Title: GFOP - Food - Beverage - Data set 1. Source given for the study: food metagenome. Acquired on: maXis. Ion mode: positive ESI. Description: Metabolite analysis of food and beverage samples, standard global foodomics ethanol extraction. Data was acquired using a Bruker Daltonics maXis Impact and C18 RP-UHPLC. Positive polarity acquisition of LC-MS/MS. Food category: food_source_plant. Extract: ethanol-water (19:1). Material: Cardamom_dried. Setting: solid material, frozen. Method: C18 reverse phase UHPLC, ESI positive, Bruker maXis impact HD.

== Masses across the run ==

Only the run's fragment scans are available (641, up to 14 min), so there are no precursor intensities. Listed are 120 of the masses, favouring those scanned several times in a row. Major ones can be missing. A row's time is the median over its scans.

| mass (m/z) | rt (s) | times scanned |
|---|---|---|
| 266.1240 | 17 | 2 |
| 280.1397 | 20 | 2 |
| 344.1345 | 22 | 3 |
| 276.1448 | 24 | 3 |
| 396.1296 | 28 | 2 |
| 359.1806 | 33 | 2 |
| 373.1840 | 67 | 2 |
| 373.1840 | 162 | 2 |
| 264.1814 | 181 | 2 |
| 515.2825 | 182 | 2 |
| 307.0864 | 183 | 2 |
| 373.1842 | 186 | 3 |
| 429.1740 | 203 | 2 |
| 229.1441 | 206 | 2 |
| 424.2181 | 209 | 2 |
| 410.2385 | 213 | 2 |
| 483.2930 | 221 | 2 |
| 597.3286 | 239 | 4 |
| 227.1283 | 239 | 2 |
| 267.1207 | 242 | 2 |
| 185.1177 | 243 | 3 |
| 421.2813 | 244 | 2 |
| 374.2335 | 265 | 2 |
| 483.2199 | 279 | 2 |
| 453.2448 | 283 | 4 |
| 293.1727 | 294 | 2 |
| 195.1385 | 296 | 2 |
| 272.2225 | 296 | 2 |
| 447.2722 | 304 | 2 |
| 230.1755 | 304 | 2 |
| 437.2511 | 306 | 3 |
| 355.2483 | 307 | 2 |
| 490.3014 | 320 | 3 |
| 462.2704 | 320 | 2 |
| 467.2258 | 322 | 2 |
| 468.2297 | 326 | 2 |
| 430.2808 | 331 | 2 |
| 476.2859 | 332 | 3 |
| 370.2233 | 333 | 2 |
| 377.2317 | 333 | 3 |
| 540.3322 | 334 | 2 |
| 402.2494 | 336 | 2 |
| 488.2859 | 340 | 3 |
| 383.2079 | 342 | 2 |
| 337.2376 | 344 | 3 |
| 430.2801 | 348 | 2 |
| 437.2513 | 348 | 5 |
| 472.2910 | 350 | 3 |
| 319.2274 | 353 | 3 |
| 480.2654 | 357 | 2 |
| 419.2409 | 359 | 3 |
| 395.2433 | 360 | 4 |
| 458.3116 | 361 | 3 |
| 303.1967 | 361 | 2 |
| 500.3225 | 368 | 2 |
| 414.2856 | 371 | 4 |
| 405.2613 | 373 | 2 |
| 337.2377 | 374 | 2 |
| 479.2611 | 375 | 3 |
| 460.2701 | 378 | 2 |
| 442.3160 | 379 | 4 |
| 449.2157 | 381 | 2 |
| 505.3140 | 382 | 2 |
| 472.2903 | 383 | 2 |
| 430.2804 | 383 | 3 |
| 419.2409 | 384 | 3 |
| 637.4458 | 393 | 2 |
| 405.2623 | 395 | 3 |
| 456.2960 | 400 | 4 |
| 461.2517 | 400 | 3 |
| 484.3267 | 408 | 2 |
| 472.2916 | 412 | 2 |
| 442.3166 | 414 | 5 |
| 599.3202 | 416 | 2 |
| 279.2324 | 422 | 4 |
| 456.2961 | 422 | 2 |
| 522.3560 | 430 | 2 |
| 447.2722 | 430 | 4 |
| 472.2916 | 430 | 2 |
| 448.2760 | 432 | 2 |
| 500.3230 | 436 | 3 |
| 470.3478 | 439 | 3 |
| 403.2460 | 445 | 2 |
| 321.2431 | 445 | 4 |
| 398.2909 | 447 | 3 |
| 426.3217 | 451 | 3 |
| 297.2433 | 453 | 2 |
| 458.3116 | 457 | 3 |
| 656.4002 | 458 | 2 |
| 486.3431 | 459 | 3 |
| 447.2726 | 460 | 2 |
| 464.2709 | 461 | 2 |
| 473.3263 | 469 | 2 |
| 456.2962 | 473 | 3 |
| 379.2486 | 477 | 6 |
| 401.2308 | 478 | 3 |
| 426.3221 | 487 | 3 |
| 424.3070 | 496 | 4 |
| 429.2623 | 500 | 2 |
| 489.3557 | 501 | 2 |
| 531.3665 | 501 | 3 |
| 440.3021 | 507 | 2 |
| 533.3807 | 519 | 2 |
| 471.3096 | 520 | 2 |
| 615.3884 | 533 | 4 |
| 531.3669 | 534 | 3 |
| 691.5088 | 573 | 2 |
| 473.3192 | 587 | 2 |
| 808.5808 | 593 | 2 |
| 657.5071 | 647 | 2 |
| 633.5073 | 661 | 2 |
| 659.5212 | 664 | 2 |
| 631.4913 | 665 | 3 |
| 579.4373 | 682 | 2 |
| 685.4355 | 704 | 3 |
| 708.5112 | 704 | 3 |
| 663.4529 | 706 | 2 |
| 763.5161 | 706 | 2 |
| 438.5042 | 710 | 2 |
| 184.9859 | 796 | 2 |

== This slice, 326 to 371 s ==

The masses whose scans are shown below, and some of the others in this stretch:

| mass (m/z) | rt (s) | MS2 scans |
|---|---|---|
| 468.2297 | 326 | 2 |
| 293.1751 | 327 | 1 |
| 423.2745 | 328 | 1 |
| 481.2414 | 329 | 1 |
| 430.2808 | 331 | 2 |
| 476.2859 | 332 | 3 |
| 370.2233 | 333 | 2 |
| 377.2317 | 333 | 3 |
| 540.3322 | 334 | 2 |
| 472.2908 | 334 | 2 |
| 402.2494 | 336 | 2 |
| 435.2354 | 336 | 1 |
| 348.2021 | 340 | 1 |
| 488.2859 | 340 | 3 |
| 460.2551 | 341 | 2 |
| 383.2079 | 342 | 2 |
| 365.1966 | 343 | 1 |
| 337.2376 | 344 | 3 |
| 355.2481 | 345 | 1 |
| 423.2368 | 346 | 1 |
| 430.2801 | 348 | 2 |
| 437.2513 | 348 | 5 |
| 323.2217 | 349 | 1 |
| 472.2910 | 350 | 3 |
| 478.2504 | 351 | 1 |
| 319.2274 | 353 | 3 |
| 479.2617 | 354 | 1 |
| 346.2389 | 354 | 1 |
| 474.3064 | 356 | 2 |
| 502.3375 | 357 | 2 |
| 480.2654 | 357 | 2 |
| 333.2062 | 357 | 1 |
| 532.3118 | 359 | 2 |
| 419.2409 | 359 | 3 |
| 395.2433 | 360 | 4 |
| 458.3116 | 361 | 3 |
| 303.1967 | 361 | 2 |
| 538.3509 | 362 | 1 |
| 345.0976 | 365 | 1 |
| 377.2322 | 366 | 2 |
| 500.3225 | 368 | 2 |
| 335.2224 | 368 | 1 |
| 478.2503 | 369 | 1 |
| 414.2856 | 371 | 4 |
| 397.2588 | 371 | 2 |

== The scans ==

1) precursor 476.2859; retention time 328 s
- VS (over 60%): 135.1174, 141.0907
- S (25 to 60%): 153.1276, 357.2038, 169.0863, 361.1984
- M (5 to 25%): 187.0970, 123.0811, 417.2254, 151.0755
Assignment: C23H42NO9+; most likely C23H38O9 as [M+NH4]+. No structure assigned. (p = 0.94).
Annotated peaks:
- 123.0811: C8H11O+
- 141.0907: C8H13O2+
- 151.0755: C9H11O2+
- 169.0863: C9H13O3+
- 187.0970: C9H15O4+

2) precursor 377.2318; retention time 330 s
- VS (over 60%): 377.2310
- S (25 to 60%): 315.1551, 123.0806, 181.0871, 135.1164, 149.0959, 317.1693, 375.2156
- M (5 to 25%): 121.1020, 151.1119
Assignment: Tentative composition C20H34NaO5+. A better scan would help confirm this. (p = 0.73).
Structure candidates for C20H34O5 [M+Na]+, most likely first:
- 0.29 dinoprost, CCCCCC(O)C=CC1C(O)CC(O)C1CC=CCCCC(=O)O
- 0.71 other
Annotated peaks:
- 123.0806: C8H11O+
- 149.0959: C10H13O+
- 181.0871: C10H13O3+
- 377.2310: C20H34NaO5+ precursor

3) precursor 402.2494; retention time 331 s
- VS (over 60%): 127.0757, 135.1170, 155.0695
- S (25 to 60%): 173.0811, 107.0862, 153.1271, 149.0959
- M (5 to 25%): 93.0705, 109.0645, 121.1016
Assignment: C20H36NO7+; most likely C20H32O7 as [M+NH4]+. No structure assigned. (p = 0.96).
Annotated peaks:
- 93.0705: C7H9+
- 107.0862: C8H11+
- 109.0645: C7H9O+
- 127.0757: C7H11O2+
- 149.0959: C10H13O+
- 173.0811: C8H13O4+

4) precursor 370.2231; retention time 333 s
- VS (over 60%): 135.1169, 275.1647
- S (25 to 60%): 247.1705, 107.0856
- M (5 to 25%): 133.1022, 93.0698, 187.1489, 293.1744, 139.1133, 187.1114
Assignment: Formula candidates: C19H32NO6+, score 0.64. Under C19H32NO6+: fragment formulas: 293.1744 C17H25O4+, 275.1647 C17H23O3+, 247.1705 C16H23O2+, 187.1489 C14H19+, 187.1114 C13H15O+, 107.0856 C8H11+, 93.0698 C7H9+.

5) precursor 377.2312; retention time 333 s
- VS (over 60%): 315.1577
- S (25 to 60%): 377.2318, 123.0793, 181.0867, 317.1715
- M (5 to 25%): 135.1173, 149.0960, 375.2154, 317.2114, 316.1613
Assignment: Tentative composition C22H33O5+. The call may need more than this one scan.

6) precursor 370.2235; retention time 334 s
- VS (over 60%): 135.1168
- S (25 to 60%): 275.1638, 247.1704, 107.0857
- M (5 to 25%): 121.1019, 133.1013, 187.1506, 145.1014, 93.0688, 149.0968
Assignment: Formula candidates: C19H32NO6+, score 0.65. Under C19H32NO6+: fragment formulas: 275.1638 C17H23O3+, 247.1704 C16H23O2+, 149.0968 C10H13O+, 145.1014 C11H13+, 107.0857 C8H11+.

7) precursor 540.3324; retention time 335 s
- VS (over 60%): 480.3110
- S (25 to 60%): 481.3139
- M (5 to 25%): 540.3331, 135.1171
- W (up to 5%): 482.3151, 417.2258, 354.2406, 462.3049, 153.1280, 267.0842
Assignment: Losses from the precursor: C2H4O2 to 480.3110.

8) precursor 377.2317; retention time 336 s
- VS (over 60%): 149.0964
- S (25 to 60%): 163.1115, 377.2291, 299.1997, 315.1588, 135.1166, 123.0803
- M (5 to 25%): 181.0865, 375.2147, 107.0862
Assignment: Small ions: 107.0862 C8H11+.

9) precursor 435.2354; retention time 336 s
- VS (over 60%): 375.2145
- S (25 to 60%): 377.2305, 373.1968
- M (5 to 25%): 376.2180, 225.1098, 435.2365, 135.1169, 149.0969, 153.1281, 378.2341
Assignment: C22H36NaO7+; most likely C22H36O7 as [M+Na]+. No structure assigned. (p = 0.77).
Annotated peaks:
- 149.0969: C10H13O+
- 225.1098: C10H18NaO4+
- 375.2145: C20H32NaO5+
- 377.2305: C20H34NaO5+
- 435.2365: C22H36NaO7+ precursor

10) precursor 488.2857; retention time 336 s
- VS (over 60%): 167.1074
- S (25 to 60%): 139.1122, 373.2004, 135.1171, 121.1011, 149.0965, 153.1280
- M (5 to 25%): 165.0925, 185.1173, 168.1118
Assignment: C24H42NO9+; most likely C24H38O9 as [M+NH4]+. No structure assigned. (p = 0.91).
Annotated peaks:
- 139.1122: C9H15O+
- 149.0965: C10H13O+
- 165.0925: C10H13O2+
- 167.1074: C10H15O2+
- 185.1173: C10H17O3+
- 373.2004: C22H29O5+

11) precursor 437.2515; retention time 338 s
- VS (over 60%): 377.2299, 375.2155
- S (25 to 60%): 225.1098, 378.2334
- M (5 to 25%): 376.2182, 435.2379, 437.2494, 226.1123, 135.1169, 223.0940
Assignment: C22H38NaO7+; most likely C22H38O7 as [M+Na]+. No structure assigned. (p = 0.77).
Annotated peaks:
- 223.0940: C10H16NaO4+
- 225.1098: C10H18NaO4+
- 375.2155: C20H32NaO5+
- 377.2299: C20H34NaO5+
- 437.2494: C22H38NaO7+ precursor

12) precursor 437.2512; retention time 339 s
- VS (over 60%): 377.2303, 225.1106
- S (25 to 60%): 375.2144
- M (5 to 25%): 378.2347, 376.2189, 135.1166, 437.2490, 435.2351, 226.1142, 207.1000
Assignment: C22H38NaO7+; most likely C22H38O7 as [M+Na]+. No structure assigned. (p = 0.77).
Annotated peaks:
- 207.1000: C10H16NaO3+
- 225.1106: C10H18NaO4+
- 375.2144: C20H32NaO5+
- 377.2303: C20H34NaO5+
- 437.2490: C22H38NaO7+ precursor

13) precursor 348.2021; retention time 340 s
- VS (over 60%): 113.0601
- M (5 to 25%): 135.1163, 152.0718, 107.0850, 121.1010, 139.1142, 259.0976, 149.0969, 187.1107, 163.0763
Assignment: Tentative composition C16H30NO7+. (p = 0.81).
Annotated peaks:
- 107.0850: C8H11+
- 113.0601: C6H9O2+
- 149.0969: C10H13O+
- 152.0718: C8H10NO2+
- 163.0763: C10H11O2+

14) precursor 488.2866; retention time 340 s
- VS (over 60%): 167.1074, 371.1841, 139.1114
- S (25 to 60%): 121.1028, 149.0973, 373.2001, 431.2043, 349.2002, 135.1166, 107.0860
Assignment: Small ions: 149.0973 C10H13O+, 107.0860 C8H11+.

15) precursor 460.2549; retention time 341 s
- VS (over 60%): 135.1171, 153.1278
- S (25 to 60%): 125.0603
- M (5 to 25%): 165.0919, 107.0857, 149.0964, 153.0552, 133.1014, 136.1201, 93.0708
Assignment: C22H38NO9+; most likely C22H34O9 as [M+NH4]+. No structure assigned. (p = 0.97).
Annotated peaks:
- 93.0708: C7H9+
- 107.0857: C8H11+
- 125.0603: C7H9O2+
- 149.0964: C10H13O+
- 153.0552: C8H9O3+
- 165.0919: C10H13O2+

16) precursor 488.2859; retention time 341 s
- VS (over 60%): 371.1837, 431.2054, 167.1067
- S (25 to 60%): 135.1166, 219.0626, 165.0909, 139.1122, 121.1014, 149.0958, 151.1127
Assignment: Small ions: 139.1122 C9H15O+.

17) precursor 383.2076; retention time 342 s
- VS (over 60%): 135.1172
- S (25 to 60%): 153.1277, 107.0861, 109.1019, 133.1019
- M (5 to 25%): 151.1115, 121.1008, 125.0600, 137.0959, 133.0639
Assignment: Tentative composition C20H31O7+. The call may need more than this one scan. (p = 0.52).
Annotated peaks:
- 107.0861: C8H11+
- 109.1019: C8H13+
- 125.0600: C7H9O2+
- 137.0959: C9H13O+

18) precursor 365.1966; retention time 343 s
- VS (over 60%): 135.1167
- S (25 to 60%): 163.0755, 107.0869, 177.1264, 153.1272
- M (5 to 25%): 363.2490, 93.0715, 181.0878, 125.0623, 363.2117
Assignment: C20H29O6+; most likely C20H28O6 as [M+H]+. No structure assigned. A better scan would help confirm this. (p = 0.76).
Annotated peaks:
- 163.0755: C10H11O2+

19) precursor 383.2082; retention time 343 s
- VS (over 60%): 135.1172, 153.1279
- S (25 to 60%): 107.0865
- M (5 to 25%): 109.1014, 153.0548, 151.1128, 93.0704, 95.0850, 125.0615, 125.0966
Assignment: Formula candidates: C21H27N4O3+, score 0.35. Small ions: 125.0966 C8H13O+, 109.1014 C8H13+, 107.0865 C8H11+, 93.0704 C7H9+.

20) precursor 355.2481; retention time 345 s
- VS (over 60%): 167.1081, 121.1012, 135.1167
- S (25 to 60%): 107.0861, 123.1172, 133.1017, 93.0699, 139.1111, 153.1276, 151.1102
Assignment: C20H35O5+; most likely C20H34O5 as [M+H]+. No structure assigned. (p = 0.84).
Annotated peaks:
- 93.0699: C7H9+
- 107.0861: C8H11+
- 167.1081: C10H15O2+

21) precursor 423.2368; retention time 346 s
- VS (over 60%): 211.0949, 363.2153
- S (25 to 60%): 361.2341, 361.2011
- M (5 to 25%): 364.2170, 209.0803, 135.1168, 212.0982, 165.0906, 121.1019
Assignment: C21H36NaO7+; most likely C21H36O7 as [M+Na]+. No structure assigned. (p = 0.84).
Annotated peaks:
- 165.0906: C10H13O2+
- 211.0949: C9H16NaO4+
- 363.2153: C19H32NaO5+

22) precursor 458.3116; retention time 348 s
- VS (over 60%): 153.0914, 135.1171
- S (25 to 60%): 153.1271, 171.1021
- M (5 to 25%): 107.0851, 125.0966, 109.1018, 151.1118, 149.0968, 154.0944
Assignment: C24H44NO7+; most likely C24H40O7 as [M+NH4]+. No structure assigned. (p = 0.88).
Annotated peaks:
- 107.0851: C8H11+
- 109.1018: C8H13+
- 125.0966: C8H13O+
- 149.0968: C10H13O+
- 153.0914: C9H13O2+
- 171.1021: C9H15O3+

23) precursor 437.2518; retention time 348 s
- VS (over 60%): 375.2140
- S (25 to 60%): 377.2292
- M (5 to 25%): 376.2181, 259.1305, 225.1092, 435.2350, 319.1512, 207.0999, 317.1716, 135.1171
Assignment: C22H38NaO7+; most likely C22H38O7 as [M+Na]+. No structure assigned. (p = 0.75).
Annotated peaks:
- 207.0999: C10H16NaO3+
- 259.1305: C14H20NaO3+
- 319.1512: C16H24NaO5+
- 375.2140: C20H32NaO5+
- 377.2292: C20H34NaO5+

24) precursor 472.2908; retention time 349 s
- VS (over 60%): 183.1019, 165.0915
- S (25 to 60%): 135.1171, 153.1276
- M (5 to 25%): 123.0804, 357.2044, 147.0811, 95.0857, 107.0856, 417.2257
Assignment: C24H42NO8+; most likely C24H38O8 as [M+NH4]+. No structure assigned. (p = 0.97). Likely class: Prenol lipids.
Annotated peaks:
- 95.0857: C7H11+
- 107.0856: C8H11+
- 123.0804: C8H11O+
- 147.0811: C10H11O+
- 165.0915: C10H13O2+
- 183.1019: C10H15O3+

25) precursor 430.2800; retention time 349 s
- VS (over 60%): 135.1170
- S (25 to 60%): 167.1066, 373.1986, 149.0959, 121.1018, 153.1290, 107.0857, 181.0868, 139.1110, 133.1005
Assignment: Composition C22H40NO7+; not identified further. (p = 0.99).
Annotated peaks:
- 107.0857: C8H11+
- 149.0959: C10H13O+
- 167.1066: C10H15O2+
- 181.0868: C10H13O3+

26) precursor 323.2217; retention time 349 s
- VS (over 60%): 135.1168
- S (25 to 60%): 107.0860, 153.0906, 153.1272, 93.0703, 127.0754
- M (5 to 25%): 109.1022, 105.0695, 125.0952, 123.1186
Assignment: C19H31O4+; most likely C19H30O4 as [M+H]+. No structure assigned. (p = 0.80).
Annotated peaks:
- 93.0703: C7H9+
- 105.0695: C8H9+
- 107.0860: C8H11+
- 109.1022: C8H13+
- 127.0754: C7H11O2+
- 153.0906: C9H13O2+

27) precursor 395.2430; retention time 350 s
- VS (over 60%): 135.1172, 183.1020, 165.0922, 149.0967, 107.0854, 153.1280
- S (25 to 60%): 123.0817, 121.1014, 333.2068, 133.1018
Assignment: C22H35O6+; most likely C22H34O6 as [M+H]+. No structure assigned. (p = 0.83).
Annotated peaks:
- 107.0854: C8H11+
- 123.0817: C8H11O+
- 149.0967: C10H13O+
- 165.0922: C10H13O2+
- 183.1020: C10H15O3+
- 333.2068: C20H29O4+

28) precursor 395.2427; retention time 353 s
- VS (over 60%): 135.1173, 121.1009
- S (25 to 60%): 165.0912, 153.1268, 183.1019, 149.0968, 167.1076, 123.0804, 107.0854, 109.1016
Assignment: C22H35O6+; most likely C22H34O6 as [M+H]+. No structure assigned. (p = 0.84).
Annotated peaks:
- 107.0854: C8H11+
- 109.1016: C8H13+
- 123.0804: C8H11O+
- 149.0968: C10H13O+
- 165.0912: C10H13O2+
- 167.1076: C10H15O2+
- 183.1019: C10H15O3+

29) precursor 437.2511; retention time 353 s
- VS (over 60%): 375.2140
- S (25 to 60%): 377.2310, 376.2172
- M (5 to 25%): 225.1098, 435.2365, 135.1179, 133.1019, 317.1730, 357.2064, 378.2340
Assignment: C22H38NaO7+; most likely C22H38O7 as [M+Na]+. No structure assigned. (p = 0.75).
Annotated peaks:
- 225.1098: C10H18NaO4+
- 317.1730: C17H26NaO4+
- 375.2140: C20H32NaO5+
- 377.2310: C20H34NaO5+

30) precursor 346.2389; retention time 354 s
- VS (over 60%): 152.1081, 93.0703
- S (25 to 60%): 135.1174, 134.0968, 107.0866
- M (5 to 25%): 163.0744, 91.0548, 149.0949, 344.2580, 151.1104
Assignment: Tentative composition C21H32NO3+. (p = 0.85).
Annotated peaks:
- 91.0548: C7H7+
- 93.0703: C7H9+
- 107.0866: C8H11+
- 134.0968: C9H12N+
- 152.1081: C9H14NO+

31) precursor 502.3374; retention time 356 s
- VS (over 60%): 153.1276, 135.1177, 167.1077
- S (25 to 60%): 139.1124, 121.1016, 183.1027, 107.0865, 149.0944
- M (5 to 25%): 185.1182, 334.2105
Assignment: C26H48NO8+; most likely C26H44O8 as [M+NH4]+. No structure assigned. (p = 0.88).
Annotated peaks:
- 107.0865: C8H11+
- 139.1124: C9H15O+
- 167.1077: C10H15O2+
- 183.1027: C10H15O3+
- 185.1182: C10H17O3+

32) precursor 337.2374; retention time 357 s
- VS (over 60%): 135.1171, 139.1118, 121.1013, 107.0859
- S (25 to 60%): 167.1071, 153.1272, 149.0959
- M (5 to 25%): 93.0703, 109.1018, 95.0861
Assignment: This mass peaks at the same time as that of scan 20, and together they fit one molecule, C20H34O5, as [M+H]+ there and [M+H-H2O]+ here. The ion is then C20H33O4+.
Annotated peaks:
- 93.0703: C7H9+
- 95.0861: C7H11+
- 107.0859: C8H11+
- 109.1018: C8H13+
- 139.1118: C9H15O+
- 149.0959: C10H13O+
- 167.1071: C10H15O2+

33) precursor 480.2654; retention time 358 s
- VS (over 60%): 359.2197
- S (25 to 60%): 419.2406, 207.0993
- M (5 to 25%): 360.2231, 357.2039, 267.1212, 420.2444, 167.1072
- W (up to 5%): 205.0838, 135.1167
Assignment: C24H40NaO8+; most likely C24H40O8 as [M+Na]+. No structure assigned. The selected precursor is its M+1 isotope peak. (p = 0.84)

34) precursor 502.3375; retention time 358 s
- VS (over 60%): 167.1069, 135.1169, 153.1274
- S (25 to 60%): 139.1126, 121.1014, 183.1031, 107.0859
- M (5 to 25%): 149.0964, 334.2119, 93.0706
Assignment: C26H48NO8+; most likely C26H44O8 as [M+NH4]+. No structure assigned. (p = 0.88).
Annotated peaks:
- 93.0706: C7H9+
- 107.0859: C8H11+
- 139.1126: C9H15O+
- 149.0964: C10H13O+
- 167.1069: C10H15O2+
- 183.1031: C10H15O3+

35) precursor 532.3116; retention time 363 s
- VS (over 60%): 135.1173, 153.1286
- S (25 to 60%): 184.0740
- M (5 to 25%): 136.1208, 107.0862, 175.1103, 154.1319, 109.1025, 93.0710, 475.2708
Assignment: Small ions: 107.0862 C8H11+.

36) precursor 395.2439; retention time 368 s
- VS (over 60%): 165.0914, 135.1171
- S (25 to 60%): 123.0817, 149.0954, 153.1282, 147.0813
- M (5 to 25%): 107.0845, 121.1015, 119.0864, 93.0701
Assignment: C22H35O6+; most likely C22H34O6 as [M+H]+. No structure assigned. (p = 0.83).
Annotated peaks:
- 93.0701: C7H9+
- 119.0864: C9H11+
- 123.0817: C8H11O+
- 147.0813: C10H11O+
- 165.0914: C10H13O2+

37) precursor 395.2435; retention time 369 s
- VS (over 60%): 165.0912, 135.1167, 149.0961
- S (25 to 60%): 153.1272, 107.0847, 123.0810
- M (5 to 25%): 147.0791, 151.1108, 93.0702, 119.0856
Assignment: C22H35O6+; most likely C22H34O6 as [M+H]+. No structure assigned. (p = 0.82).
Annotated peaks:
- 93.0702: C7H9+
- 119.0856: C9H11+
- 123.0810: C8H11O+
- 149.0961: C10H13O+
- 165.0912: C10H13O2+

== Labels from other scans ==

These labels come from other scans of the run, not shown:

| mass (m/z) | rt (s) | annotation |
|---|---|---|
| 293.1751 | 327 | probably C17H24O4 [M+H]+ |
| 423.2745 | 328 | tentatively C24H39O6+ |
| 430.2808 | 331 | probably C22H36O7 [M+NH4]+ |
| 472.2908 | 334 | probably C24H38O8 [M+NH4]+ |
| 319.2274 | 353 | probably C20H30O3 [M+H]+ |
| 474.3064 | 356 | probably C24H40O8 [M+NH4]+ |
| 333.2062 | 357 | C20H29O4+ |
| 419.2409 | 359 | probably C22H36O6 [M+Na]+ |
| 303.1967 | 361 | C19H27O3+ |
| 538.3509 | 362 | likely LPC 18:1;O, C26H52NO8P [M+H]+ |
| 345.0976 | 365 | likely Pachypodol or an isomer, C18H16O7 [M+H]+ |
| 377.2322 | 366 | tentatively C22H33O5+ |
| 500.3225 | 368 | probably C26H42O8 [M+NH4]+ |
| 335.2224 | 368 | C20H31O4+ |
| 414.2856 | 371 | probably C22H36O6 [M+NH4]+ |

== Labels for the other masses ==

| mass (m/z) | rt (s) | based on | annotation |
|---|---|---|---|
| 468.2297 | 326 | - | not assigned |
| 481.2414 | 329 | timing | probably [M+Na]+ of the molecule that gives 476.2859 (C23H38O9) |
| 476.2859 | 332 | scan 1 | probably C23H38O9 [M+NH4]+ |
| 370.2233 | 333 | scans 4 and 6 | not assigned |
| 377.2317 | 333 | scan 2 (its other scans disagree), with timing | tentatively C20H34NaO5+, though it may just be [M+H-2H2O]+ of the molecule that gives 435.2354 (C22H36O7) |
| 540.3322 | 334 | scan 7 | not assigned |
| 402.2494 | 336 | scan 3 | probably C20H32O7 [M+NH4]+ |
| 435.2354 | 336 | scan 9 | probably C22H36O7 [M+Na]+ |
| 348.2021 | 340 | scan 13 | tentatively C16H30NO7+ |
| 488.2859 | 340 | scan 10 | probably C24H38O9 [M+NH4]+ |
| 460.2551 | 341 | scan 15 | probably C22H34O9 [M+NH4]+ |
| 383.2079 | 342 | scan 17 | tentatively C20H31O7+ |
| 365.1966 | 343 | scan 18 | probably C20H28O6 [M+H]+ |
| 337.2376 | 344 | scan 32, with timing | probably [M+H-H2O]+ of the molecule that gives 355.2481 (C20H34O5) |
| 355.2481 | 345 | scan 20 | probably C20H34O5 [M+H]+ |
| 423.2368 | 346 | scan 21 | probably C21H36O7 [M+Na]+ |
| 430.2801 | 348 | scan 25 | C22H40NO7+ |
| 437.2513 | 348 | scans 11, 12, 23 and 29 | probably C22H38O7 [M+Na]+ |
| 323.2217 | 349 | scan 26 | probably C19H30O4 [M+H]+ |
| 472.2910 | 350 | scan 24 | probably C24H38O8 [M+NH4]+ |
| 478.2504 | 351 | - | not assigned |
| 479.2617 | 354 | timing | probably [M+Na]+ of the molecule that gives 474.3064 (C24H40O8) |
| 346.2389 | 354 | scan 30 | tentatively C21H32NO3+ |
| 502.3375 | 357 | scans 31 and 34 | probably C26H44O8 [M+NH4]+ |
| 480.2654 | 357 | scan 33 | perhaps an isotope peak of C24H40NaO8+ |
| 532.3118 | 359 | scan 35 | not assigned |
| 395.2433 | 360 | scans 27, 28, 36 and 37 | probably C22H34O6 [M+H]+ |
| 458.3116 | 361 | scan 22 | probably C24H40O7 [M+NH4]+ |
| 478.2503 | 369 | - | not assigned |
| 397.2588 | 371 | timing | probably [M+H]+ of the molecule that gives 414.2856 (C22H36O6) |

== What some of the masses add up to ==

- At 332 s, 2 masses probably come from one molecule, C23H38O9: 476.2859 [M+NH4]+ and 481.2414 [M+Na]+.
- At 345 s, 2 masses probably come from one molecule, C20H34O5: 355.2481 [M+H]+ and 337.2376 [M+H-H2O]+.
- At 356 s, 2 masses probably come from one molecule, C24H40O8: 474.3064 [M+NH4]+ and 479.2617 [M+Na]+.
- At 371 s, 2 masses probably come from one molecule, C22H36O6: 414.2856 [M+NH4]+ and 397.2588 [M+H]+.